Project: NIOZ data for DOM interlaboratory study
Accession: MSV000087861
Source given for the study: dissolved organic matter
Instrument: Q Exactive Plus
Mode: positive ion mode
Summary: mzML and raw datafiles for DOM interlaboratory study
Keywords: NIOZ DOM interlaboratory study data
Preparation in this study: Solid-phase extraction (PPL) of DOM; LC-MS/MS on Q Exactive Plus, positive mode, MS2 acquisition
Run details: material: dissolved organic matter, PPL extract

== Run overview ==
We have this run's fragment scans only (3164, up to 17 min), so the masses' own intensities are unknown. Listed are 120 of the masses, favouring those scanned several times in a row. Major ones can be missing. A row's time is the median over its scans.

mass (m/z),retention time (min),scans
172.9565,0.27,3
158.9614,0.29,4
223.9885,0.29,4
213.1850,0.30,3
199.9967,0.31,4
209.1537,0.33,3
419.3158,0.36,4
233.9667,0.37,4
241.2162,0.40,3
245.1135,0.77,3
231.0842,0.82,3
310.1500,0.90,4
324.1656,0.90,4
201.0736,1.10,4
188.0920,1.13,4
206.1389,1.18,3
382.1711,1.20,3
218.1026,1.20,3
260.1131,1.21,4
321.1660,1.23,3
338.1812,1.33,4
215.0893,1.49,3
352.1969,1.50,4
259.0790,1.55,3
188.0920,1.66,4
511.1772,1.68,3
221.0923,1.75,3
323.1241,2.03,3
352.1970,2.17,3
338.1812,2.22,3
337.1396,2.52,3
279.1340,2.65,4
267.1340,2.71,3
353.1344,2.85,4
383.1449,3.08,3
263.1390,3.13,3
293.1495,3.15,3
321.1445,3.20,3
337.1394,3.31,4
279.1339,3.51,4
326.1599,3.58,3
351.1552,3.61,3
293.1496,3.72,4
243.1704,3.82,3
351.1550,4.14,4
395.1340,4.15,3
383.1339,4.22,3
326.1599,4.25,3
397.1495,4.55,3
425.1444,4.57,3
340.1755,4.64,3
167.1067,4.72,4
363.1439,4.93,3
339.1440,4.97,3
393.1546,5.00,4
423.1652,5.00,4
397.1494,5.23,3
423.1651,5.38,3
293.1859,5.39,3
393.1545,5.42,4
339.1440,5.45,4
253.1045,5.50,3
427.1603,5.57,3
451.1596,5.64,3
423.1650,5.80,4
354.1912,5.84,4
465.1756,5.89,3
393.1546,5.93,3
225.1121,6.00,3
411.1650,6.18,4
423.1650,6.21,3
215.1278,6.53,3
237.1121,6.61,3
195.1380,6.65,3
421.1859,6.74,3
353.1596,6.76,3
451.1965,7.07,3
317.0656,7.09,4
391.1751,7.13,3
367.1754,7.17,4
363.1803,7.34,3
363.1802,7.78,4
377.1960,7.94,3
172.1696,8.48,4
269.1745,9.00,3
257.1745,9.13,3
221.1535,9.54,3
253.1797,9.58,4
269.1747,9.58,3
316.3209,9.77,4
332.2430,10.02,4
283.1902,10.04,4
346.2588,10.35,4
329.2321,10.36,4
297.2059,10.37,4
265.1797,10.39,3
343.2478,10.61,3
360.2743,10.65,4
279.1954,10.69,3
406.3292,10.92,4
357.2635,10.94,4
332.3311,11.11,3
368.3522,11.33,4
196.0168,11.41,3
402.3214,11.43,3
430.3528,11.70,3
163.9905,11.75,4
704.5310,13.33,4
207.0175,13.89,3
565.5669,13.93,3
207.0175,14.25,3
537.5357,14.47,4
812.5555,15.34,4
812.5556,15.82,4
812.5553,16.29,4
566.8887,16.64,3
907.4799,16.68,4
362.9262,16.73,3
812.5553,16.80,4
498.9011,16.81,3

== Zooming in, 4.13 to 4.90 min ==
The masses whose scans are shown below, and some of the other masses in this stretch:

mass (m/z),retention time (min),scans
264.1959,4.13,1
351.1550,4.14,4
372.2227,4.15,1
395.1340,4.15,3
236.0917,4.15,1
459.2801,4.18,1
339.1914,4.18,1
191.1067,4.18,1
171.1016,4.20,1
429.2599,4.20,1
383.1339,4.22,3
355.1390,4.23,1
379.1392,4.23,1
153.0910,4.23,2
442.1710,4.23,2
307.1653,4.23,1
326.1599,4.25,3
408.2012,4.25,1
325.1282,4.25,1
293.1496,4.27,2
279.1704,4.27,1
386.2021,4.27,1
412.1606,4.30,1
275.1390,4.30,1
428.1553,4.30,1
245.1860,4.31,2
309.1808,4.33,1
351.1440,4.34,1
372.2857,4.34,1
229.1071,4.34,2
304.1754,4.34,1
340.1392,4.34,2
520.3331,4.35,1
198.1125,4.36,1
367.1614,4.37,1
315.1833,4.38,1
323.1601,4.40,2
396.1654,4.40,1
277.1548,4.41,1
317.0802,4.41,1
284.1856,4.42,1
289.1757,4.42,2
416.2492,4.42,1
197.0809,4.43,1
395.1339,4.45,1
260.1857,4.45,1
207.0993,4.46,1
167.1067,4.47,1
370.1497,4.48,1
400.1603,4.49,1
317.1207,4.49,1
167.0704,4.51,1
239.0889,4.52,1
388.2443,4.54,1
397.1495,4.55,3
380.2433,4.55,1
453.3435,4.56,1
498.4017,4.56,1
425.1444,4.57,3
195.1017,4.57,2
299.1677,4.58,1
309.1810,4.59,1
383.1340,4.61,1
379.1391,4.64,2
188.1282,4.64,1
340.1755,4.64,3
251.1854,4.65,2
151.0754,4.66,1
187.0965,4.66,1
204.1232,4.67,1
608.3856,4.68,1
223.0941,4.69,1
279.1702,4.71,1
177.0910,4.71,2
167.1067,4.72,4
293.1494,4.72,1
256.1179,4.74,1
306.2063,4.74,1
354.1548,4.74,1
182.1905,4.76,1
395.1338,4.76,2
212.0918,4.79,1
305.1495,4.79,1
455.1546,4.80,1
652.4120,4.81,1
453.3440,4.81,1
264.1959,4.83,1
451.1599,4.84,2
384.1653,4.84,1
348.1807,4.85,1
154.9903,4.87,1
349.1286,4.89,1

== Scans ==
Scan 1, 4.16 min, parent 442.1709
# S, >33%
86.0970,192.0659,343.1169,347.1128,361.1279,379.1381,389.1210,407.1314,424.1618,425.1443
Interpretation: Best ion formula, uncertain: C20H28NO10+.
Peak formulas, by exact mass: 425.1443: C20H25O10+ loss of NH3; 424.1618: C20H26NO9+ loss of H2O; 347.1128: C18H19O7+; 192.0659: C10H10NO3+

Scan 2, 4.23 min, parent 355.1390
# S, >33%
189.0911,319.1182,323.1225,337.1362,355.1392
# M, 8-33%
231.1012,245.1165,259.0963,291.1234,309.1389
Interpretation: C17H23O8+; most likely C17H22O8 as [M+H]+. No structure assigned.
Peak formulas, by exact mass: 355.1392: C17H23O8+ precursor; 319.1182: C17H19O6+ loss of 2 H2O; 291.1234: C16H19O5+ loss of CH2O2 + H2O; 259.0963: C15H15O4+; 189.0911: C12H13O2+

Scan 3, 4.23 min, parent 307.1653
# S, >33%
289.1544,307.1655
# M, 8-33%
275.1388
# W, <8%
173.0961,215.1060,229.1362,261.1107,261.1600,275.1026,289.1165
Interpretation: C16H23N2O4+; most likely C16H22N2O4 as [M+H]+. No structure assigned.

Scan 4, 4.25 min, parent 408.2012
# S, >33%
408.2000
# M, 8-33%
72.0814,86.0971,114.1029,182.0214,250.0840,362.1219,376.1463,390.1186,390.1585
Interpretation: By mass alone: 114.1029 C5H12N3+, 86.0971 C5H12N+, 72.0814 C4H10N+. Often a marker: 86.0971 (leucine or isoleucine immonium); isomers are possible.

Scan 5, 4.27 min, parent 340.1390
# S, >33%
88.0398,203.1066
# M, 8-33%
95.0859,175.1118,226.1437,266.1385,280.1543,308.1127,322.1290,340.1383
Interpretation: C16H22NO7+; most likely C16H21NO7 as [M+H]+. No structure assigned.
Peak formulas, by exact mass: 340.1383: C16H22NO7+ precursor; 322.1290: C16H20NO6+ loss of H2O; 266.1385: C14H20NO4+ loss of C2H2O3; 226.1437: C12H20NO3+; 203.1066: C13H15O2+; 175.1118: C12H15O+; 95.0859: C7H11+; 88.0398: C3H6NO2+

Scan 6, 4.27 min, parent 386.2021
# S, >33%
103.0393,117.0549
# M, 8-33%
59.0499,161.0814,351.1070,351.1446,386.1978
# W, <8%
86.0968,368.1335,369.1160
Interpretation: [M+NH4]+ of C15H28O10; a weak lead is COC(=O)COCCOCCOCCOCCOCCOCC(=O)O or something close to it. Class: Carboxylic acids and derivatives.
Possible structures for C15H28O10 [M+NH4]+ (probability): COC(=O)COCCOCCOCCOCCOCCOCC(=O)O 27%; something else 73%
Peak formulas, by exact mass: 161.0814: C7H13O4+; 117.0549: C5H9O3+; 103.0393: C4H7O3+; 59.0499: C3H7O+

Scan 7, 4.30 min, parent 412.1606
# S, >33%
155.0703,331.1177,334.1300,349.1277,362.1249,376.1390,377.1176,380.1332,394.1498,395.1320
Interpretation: Best ion formula, uncertain: C19H26NO9+.
Peak formulas, by exact mass: 394.1498: C19H24NO8+ loss of H2O; 362.1249: C18H20NO7+; 334.1300: C17H20NO6+ loss of C2H6O3; 331.1177: C18H19O6+; 155.0703: C8H11O3+

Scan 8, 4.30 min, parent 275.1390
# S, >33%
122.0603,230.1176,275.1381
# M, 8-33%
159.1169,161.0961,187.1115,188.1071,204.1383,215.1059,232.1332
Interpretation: Tentative formulas, best first: C15H19N2O3+ 0.86. If right, neutral C15H18N2O3, [M+H]+. If C15H19N2O3+: assigned product ions: 232.1332 C14H18NO2+, 230.1176 C14H16NO2+, 204.1383 C13H18NO+, 188.1071 C12H14NO+, 187.1115 C13H15O+, 161.0961 C11H13O+, 159.1169 C12H15+, 122.0603 C7H8NO+. Neutral losses: HNCO to 232.1332, CH3NO to 230.1176.

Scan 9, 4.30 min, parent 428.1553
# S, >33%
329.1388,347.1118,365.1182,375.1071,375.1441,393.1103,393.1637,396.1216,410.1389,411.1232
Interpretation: No annotation.

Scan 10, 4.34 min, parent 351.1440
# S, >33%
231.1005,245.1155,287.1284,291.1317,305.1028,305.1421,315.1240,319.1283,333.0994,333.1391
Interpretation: Neutral losses: 2 H2O to 315.1240, C2H6O to 305.1028, CH2O2 + H2O to 287.1284.

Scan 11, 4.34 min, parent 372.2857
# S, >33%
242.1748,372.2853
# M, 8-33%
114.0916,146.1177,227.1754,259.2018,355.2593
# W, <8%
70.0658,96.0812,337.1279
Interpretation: C19H38N3O4+; most likely C19H37N3O4 as [M+H]+. No structure assigned. Class: Fatty Acyls.
Possible structures for C19H37N3O4 [M+H]+ (probability): COC(=O)CCCCCNC(=O)CCCCCNC(=O)CCCCCN (in silico) 17%; something else 83%
Peak formulas, by exact mass: 372.2853: C19H38N3O4+ precursor; 355.2593: C19H35N2O4+ loss of NH3; 259.2018: C13H27N2O3+; 242.1748: C13H24NO3+; 227.1754: C12H23N2O2+; 146.1177: C7H16NO2+; 114.0916: C6H12NO+; 96.0812: C6H10N+; 70.0658: C4H8N+

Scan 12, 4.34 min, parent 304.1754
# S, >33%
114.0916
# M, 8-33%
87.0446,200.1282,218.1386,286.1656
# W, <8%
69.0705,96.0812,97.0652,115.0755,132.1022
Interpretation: C14H26NO6+; most likely C14H25NO6 as [M+H]+. No structure assigned. Class: Fatty Acyls.
Peak formulas, by exact mass: 286.1656: C14H24NO5+ loss of H2O; 218.1386: C10H20NO4+ loss of C4H6O2; 200.1282: C10H18NO3+; 115.0755: C6H11O2+; 114.0916: C6H12NO+; 96.0812: C6H10N+; 87.0446: C4H7O2+

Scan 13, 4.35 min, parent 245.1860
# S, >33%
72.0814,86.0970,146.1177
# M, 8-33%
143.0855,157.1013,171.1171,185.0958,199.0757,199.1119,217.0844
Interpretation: C12H25N2O3+; most likely C12H24N2O3 as [M+H]+. No structure assigned. Class: Carboxylic acids and derivatives.
Possible structures for C12H24N2O3 [M+H]+ (probability): COC(=O)C(CC(C)C)NC(=O)C(N)C(C)C 19%; something else 81%
Peak formulas, by exact mass: 146.1177: C7H16NO2+ loss of C5H9NO; 86.0970: C5H12N+; 72.0814: C4H10N+

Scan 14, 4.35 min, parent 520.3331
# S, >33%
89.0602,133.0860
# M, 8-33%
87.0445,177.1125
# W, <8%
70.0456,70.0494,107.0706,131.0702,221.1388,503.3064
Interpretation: [M+NH4]+, C22H46O12, OCCOCCOCCOCCOCCOCCOCCOCCOCCOCCOCCO, undecaethylene glycol [level 2]. Belongs to Organic oxygen compounds / Organooxygen compounds.
Peak formulas, by exact mass: 503.3064: C22H47O12+ loss of NH3; 221.1388: C10H21O5+ (*CCOCCOCCOCCOCCO); 177.1125: C8H17O4+ (*CCOCCOCCOCCO); 133.0860: C6H13O3+ (*CCOCCOCCO); 131.0702: C6H11O3+; 89.0602: C4H9O2+ (*CCOCCO); 87.0445: C4H7O2+

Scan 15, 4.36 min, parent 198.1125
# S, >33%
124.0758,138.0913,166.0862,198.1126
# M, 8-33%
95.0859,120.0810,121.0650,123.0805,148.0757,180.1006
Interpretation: Ion formula C10H16NO3+; adduct and structure open.
Peak formulas, by exact mass: 198.1126: C10H16NO3+ precursor; 166.0862: C9H12NO2+ loss of CH4O; 148.0757: C9H10NO+; 138.0913: C8H12NO+ loss of C2H4O2; 124.0758: C7H10NO+ loss of C3H6O2; 123.0805: C8H11O+ loss of C2H5NO2; 121.0650: C8H9O+ loss of C2H7NO2; 120.0810: C8H10N+ loss of C2H6O3; 95.0859: C7H11+

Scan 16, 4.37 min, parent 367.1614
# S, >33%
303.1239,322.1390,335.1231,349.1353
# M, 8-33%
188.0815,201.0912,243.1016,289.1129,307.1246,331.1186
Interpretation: Unassigned.

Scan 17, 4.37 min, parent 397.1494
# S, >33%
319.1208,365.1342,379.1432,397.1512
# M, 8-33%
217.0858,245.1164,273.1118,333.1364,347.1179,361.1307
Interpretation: C19H25O9+; most likely C19H24O9 as [M+H]+. No structure assigned.

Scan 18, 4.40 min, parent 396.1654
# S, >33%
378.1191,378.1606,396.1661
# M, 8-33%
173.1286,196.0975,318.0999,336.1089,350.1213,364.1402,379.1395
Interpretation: Ion formula C19H26NO8+; adduct and structure open.
Peak formulas, by exact mass: 396.1661: C19H26NO8+ precursor; 379.1395: C19H23O8+ loss of NH3; 364.1402: C18H22NO7+ loss of CH4O; 336.1089: C16H18NO7+ loss of C3H8O; 196.0975: C10H14NO3+

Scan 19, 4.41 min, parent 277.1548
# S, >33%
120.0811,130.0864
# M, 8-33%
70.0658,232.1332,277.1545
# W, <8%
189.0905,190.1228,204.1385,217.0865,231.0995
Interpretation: C15H21N2O3+; most likely C15H20N2O3 as [M+H]+. No structure assigned. Class: Carboxylic acids and derivatives.
Peak formulas, by exact mass: 277.1545: C15H21N2O3+ precursor; 232.1332: C14H18NO2+ loss of CH3NO; 130.0864: C6H12NO2+; 120.0811: C8H10N+; 70.0658: C4H8N+

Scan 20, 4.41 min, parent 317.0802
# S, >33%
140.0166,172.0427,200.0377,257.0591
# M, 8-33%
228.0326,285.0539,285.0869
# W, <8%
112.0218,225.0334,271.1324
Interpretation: C12H17N2O6S+; most likely C12H16N2O6S as [M+H]+. No structure assigned. Class: Carboxylic acids and derivatives.
Possible structures for C12H16N2O6S [M+H]+ (probability): COC(=O)CNC(=O)C1CSC2(C(=O)OC)CCC(=O)N12 (in silico) 11%; something else 89%
Peak formulas, by exact mass: 285.0539: C11H13N2O5S+ loss of CH4O; 257.0591: C10H13N2O4S+ loss of C2H4O2; 228.0326: C9H10NO4S+ loss of C3H7NO2; 225.0334: C9H9N2O3S+ loss of C3H8O3; 200.0377: C8H10NO3S+; 172.0427: C7H10NO2S+; 140.0166: C6H6NOS+; 112.0218: C5H6NS+

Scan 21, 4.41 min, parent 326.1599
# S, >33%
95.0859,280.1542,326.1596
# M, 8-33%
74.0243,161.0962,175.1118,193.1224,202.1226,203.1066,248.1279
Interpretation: C16H24NO6+; most likely C16H23NO6 as [M+H]+. No structure assigned. Class: Carboxylic acids and derivatives.
Possible structures for C16H23NO6 [M+H]+ (probability): COC(=O)C(C)C=CC=C(C)C1CNC(C(=O)O)C1CC(=O)O (in silico) 8%; CC(=CC=CC(C)(C)C(=O)O)C1CNC(C(=O)O)C1CC(=O)O 4%; COC(=O)C1NCC(C(C)=CC=CC(C)C(=O)O)C1CC(=O)O (in silico) 3%; COC(=O)CC1C(C(C)=CC=CC(C)C(=O)O)CNC1C(=O)O (in silico) 3%; something else 82%
Peak formulas, by exact mass: 326.1596: C16H24NO6+ precursor; 280.1542: C15H22NO4+ loss of CH2O2; 248.1279: C14H18NO3+ loss of C2H6O3; 203.1066: C13H15O2+; 202.1226: C13H16NO+; 193.1224: C12H17O2+; 175.1118: C12H15O+; 161.0962: C11H13O+; 95.0859: C7H11+; 74.0243: C2H4NO2+

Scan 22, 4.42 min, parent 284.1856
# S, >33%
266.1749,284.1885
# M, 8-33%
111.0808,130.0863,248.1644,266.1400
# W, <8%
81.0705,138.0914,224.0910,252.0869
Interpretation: Ion formula C15H26NO4+; adduct and structure open.
Peak formulas, by exact mass: 284.1885: C15H26NO4+ precursor; 266.1749: C15H24NO3+ loss of H2O; 248.1644: C15H22NO2+ loss of 2 H2O; 138.0914: C8H12NO+; 130.0863: C6H12NO2+; 111.0808: C7H11O+; 81.0705: C6H9+

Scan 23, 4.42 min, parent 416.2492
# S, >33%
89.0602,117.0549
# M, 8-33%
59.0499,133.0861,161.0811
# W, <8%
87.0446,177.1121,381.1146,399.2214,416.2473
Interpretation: [M+NH4]+ of C17H34O10; a weak lead is COC(=O)COCCOCCOCCOCCOCCOCCOCCO or something close to it. Class: Carboxylic acids and derivatives.
Possible structures for C17H34O10 [M+NH4]+ (probability): COC(=O)COCCOCCOCCOCCOCCOCCOCCO 38%; something else 62%
Peak formulas, by exact mass: 416.2473: C17H38NO10+ precursor; 177.1121: C8H17O4+; 161.0811: C7H13O4+; 133.0861: C6H13O3+; 117.0549: C5H9O3+; 89.0602: C4H9O2+; 59.0499: C3H7O+

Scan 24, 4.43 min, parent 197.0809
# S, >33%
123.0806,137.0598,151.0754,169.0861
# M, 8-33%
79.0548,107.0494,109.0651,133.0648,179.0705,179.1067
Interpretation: Ion formula C10H13O4+; adduct and structure open.
Peak formulas, by exact mass: 179.0705: C10H11O3+ loss of H2O; 169.0861: C9H13O3+ loss of CO; 151.0754: C9H11O2+ loss of CH2O2; 137.0598: C8H9O2+ loss of C2H4O2; 133.0648: C9H9O+ loss of CH2O2 + H2O; 123.0806: C8H11O+ loss of C2H2O3; 109.0651: C7H9O+ loss of C3H4O3; 107.0494: C7H7O+ loss of C3H6O3; 79.0548: C6H7+

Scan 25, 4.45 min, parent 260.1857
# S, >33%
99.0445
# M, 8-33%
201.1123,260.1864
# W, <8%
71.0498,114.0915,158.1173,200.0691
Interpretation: Ion formula C13H26NO4+; adduct and structure open.
Possible structures for C13H26NO4 [M]+ (probability): [4-carboxy-3-(3-methylbutanoyloxy)butyl]-trimethylazanium, CC(C)CC(=O)OC(CC[N+](C)(C)C)CC(=O)O 9%; (4-carboxy-3-pentanoyloxybutyl)-trimethylazanium, CCCCC(=O)OC(CC[N+](C)(C)C)CC(=O)O 5%; something else 86%
Peak formulas, by exact mass: 260.1864: C13H26NO4+ precursor; 201.1123: C10H17O4+ loss of C3H9N; 99.0445: C5H7O2+

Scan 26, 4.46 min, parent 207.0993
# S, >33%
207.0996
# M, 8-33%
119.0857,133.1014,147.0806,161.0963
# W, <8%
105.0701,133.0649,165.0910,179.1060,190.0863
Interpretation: C10H16NaO3+; most likely C10H16O3 as [M+Na]+. No structure assigned.
Peak formulas, by exact mass: 207.0996: C10H16NaO3+ precursor; 165.0910: C10H13O2+; 147.0806: C10H11O+; 133.1014: C10H13+; 133.0649: C9H9O+; 119.0857: C9H11+; 105.0701: C8H9+

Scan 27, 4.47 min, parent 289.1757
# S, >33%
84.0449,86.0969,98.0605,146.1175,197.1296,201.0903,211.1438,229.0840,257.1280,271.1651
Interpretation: C13H25N2O5+; most likely C13H24N2O5 as [M+H]+. No structure assigned. Class: Carboxylic acids and derivatives.
Peak formulas, by exact mass: 271.1651: C13H23N2O4+ loss of H2O; 211.1438: C11H19N2O2+ loss of C2H6O3; 197.1296: C10H17N2O2+ loss of C3H8O3; 146.1175: C7H16NO2+; 98.0605: C5H8NO+; 86.0969: C5H12N+; 84.0449: C4H6NO+

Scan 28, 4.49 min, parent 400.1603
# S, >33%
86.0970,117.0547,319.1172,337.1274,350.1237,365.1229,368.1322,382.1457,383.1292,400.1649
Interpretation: Ion formula C18H26NO9+; adduct and structure open.
Peak formulas, by exact mass: 400.1649: C18H26NO9+ precursor; 350.1237: C17H20NO7+; 117.0547: C5H9O3+

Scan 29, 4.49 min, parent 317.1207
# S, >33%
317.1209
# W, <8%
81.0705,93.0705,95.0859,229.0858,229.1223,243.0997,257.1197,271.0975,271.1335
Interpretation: Likely calcium adduct ion: CaC12H25N2O3S+.

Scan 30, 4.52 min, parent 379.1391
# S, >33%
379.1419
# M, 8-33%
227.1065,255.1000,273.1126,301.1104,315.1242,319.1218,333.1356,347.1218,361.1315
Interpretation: C19H23O8+; most likely C19H22O8 as [M+H]+. No structure assigned.
Peak formulas, by exact mass: 379.1419: C19H23O8+ precursor; 315.1242: C18H19O5+ loss of CH2O2 + H2O; 273.1126: C16H17O4+; 227.1065: C15H15O2+

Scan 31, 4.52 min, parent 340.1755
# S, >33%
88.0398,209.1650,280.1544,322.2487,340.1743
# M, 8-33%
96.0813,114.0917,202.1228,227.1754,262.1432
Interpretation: Neutral losses: C2H4O2 to 280.1544. By mass alone: 114.0917 C6H12NO+, 96.0813 C6H10N+, 88.0398 C3H6NO2+.

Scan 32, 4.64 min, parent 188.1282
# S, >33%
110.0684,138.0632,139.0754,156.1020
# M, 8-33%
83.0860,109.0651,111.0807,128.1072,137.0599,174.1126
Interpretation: Ion formula C9H18NO3+; adduct and structure open.
Possible structures for C9H17NO3 [M+H]+ (probability): methyl 8-amino-8-oxooctanoate, COC(=O)CCCCCCC(N)=O 15%; something else 85%
Peak formulas, by exact mass: 174.1126: C8H16NO3+ loss of CH2; 156.1020: C8H14NO2+ loss of CH4O; 139.0754: C8H11O2+; 128.1072: C7H14NO+ loss of C2H4O2; 111.0807: C7H11O+ loss of C2H7NO2; 109.0651: C7H9O+; 83.0860: C6H11+

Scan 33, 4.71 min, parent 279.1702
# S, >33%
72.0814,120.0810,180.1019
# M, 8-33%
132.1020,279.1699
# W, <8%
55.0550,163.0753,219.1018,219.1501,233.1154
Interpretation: [M+H]+ of C15H22N2O3; a weak lead is COC(=O)C(Cc1ccccc1)NC(=O)C(N)C(C)C or something close to it. Class: Carboxylic acids and derivatives.
Peak formulas, by exact mass: 279.1699: C15H23N2O3+ precursor; 180.1019: C10H14NO2+ loss of C5H9NO; 163.0753: C10H11O2+; 132.1020: C6H14NO2+; 120.0810: C8H10N+; 72.0814: C4H10N+; 55.0550: C4H7+

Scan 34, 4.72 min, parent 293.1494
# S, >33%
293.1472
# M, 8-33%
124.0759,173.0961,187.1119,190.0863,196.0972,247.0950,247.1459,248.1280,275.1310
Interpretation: Neutral losses: CH3NO to 248.1280, CH2O2 to 247.1459. By mass alone: 173.0961 C12H13O+, 124.0759 C7H10NO+.

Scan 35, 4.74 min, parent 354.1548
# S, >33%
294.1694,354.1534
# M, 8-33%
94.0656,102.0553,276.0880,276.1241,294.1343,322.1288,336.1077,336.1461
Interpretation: C17H24NO7+; most likely C17H23NO7 as [M+H]+. No structure assigned.
Peak formulas, by exact mass: 354.1534: C17H24NO7+ precursor; 336.1461: C17H22NO6+ loss of H2O; 322.1288: C16H20NO6+ loss of CH4O; 294.1343: C15H20NO5+ loss of C2H4O2; 276.1241: C15H18NO4+ loss of C2H6O3; 276.0880: C14H14NO5+; 102.0553: C4H8NO2+; 94.0656: C6H8N+

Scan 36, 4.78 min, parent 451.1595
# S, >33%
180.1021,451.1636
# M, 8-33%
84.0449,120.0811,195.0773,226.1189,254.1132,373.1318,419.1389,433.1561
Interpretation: By mass alone: 120.0811 C8H10N+, 84.0449 C4H6NO+. Often a marker: 120.0811 (phenylalanine immonium), 84.0449 (glutamate or glutamine fragment); isomers are possible.

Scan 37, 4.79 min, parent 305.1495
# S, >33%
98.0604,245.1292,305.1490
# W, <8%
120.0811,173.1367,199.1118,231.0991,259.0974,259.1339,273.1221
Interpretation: Best ion formula, uncertain: C16H21N2O4+.
Peak formulas, by exact mass: 305.1490: C16H21N2O4+ precursor; 259.0974: C15H15O4+ loss of CH6N2; 245.1292: C14H17N2O2+ loss of C2H4O2; 199.1118: C14H15O+; 120.0811: C8H10N+; 98.0604: C5H8NO+

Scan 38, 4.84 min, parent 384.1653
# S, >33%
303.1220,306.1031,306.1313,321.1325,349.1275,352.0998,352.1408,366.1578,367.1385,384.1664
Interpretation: Best ion formula, uncertain: C18H26NO8+.

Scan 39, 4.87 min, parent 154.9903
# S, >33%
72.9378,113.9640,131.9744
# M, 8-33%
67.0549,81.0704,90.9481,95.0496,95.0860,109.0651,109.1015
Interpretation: Likely inorganic or metal-containing ion.

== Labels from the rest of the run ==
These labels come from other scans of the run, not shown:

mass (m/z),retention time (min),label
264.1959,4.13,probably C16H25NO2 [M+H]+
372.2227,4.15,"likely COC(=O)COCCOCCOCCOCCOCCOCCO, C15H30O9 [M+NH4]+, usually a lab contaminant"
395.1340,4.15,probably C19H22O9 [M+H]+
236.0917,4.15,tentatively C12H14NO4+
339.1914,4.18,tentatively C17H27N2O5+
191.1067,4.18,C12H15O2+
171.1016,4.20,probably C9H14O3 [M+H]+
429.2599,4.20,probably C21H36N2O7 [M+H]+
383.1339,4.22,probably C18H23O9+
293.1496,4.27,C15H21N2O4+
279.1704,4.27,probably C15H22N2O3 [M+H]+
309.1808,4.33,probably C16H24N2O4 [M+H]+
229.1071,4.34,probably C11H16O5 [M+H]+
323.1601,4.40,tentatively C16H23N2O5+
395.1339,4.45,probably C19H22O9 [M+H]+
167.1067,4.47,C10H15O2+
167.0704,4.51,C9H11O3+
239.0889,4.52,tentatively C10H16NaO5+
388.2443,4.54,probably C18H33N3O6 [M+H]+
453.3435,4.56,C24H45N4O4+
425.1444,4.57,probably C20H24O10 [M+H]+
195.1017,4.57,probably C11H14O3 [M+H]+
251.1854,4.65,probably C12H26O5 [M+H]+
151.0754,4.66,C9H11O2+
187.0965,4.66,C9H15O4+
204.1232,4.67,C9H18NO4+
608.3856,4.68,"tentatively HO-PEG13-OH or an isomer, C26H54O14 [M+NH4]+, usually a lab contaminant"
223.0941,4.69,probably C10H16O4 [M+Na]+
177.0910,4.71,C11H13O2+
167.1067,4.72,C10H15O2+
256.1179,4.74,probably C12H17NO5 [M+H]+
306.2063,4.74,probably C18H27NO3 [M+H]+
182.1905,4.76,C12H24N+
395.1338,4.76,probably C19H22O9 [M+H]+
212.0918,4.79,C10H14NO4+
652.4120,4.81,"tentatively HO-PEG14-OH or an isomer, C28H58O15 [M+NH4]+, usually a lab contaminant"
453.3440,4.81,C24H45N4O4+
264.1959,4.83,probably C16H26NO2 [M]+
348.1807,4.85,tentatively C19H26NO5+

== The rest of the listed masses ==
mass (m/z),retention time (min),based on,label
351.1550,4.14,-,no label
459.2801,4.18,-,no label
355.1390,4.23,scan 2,probably C17H22O8 [M+H]+
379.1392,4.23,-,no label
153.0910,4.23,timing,probably [M+H-H2O]+ of the molecule that gives 171.1016 (C9H14O3)
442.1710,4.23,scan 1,tentatively C20H28NO10+
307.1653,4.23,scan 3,probably C16H22N2O4 [M+H]+
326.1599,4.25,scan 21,probably C16H23NO6 [M+H]+
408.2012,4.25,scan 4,no label
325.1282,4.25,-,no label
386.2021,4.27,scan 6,"tentatively COC(=O)COCCOCCOCCOCCOCCOCC(=O)O or an isomer, C15H28O10 [M+NH4]+, usually a lab contaminant"
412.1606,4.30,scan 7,tentatively C19H26NO9+
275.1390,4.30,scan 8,no label
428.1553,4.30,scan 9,no label
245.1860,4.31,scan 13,probably C12H24N2O3 [M+H]+
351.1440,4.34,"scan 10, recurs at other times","no label (perhaps background, or a peak's tail)"
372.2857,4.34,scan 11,probably C19H37N3O4 [M+H]+
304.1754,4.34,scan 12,probably C14H25NO6 [M+H]+
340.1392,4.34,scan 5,probably C16H21NO7 [M+H]+
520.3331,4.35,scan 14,"putatively undecaethylene glycol, C22H46O12 [M+NH4]+, usually a lab contaminant"
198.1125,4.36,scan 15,C10H16NO3+
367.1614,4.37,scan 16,no label
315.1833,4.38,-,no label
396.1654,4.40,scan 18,C19H26NO8+
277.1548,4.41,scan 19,probably C15H20N2O3 [M+H]+
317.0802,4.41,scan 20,probably C12H16N2O6S [M+H]+
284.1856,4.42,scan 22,C15H26NO4+
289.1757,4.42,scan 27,probably C13H24N2O5 [M+H]+
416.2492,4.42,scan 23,"tentatively COC(=O)COCCOCCOCCOCCOCCOCCOCCO or an isomer, C17H34O10 [M+NH4]+, usually a lab contaminant"
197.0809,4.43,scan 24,C10H13O4+
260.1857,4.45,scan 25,C13H26NO4+
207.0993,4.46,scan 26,probably C10H16O3 [M+Na]+
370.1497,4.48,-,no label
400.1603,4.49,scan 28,C18H26NO9+
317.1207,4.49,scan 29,probably a calcium adduct ion
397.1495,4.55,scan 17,probably C19H24O9 [M+H]+
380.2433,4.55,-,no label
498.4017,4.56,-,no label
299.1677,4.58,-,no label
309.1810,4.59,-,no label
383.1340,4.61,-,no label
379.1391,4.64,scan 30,probably C19H22O8 [M+H]+
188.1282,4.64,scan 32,C9H18NO3+
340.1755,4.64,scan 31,no label
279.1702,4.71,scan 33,"tentatively COC(=O)C(Cc1ccccc1)NC(=O)C(N)C(C)C or an isomer, C15H22N2O3 [M+H]+"
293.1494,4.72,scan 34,no label
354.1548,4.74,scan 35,probably C17H23NO7 [M+H]+
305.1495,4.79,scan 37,tentatively C16H21N2O4+
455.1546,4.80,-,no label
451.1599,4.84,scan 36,no label
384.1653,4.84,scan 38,tentatively C18H26NO8+
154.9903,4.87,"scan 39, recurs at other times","probably an inorganic or metal-containing ion (perhaps background, or a peak's tail)"
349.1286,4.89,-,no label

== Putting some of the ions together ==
- At 4.20 min, 2 masses probably come from one molecule, C9H14O3: 171.1016 [M+H]+ and 153.0910 [M+H-H2O]+.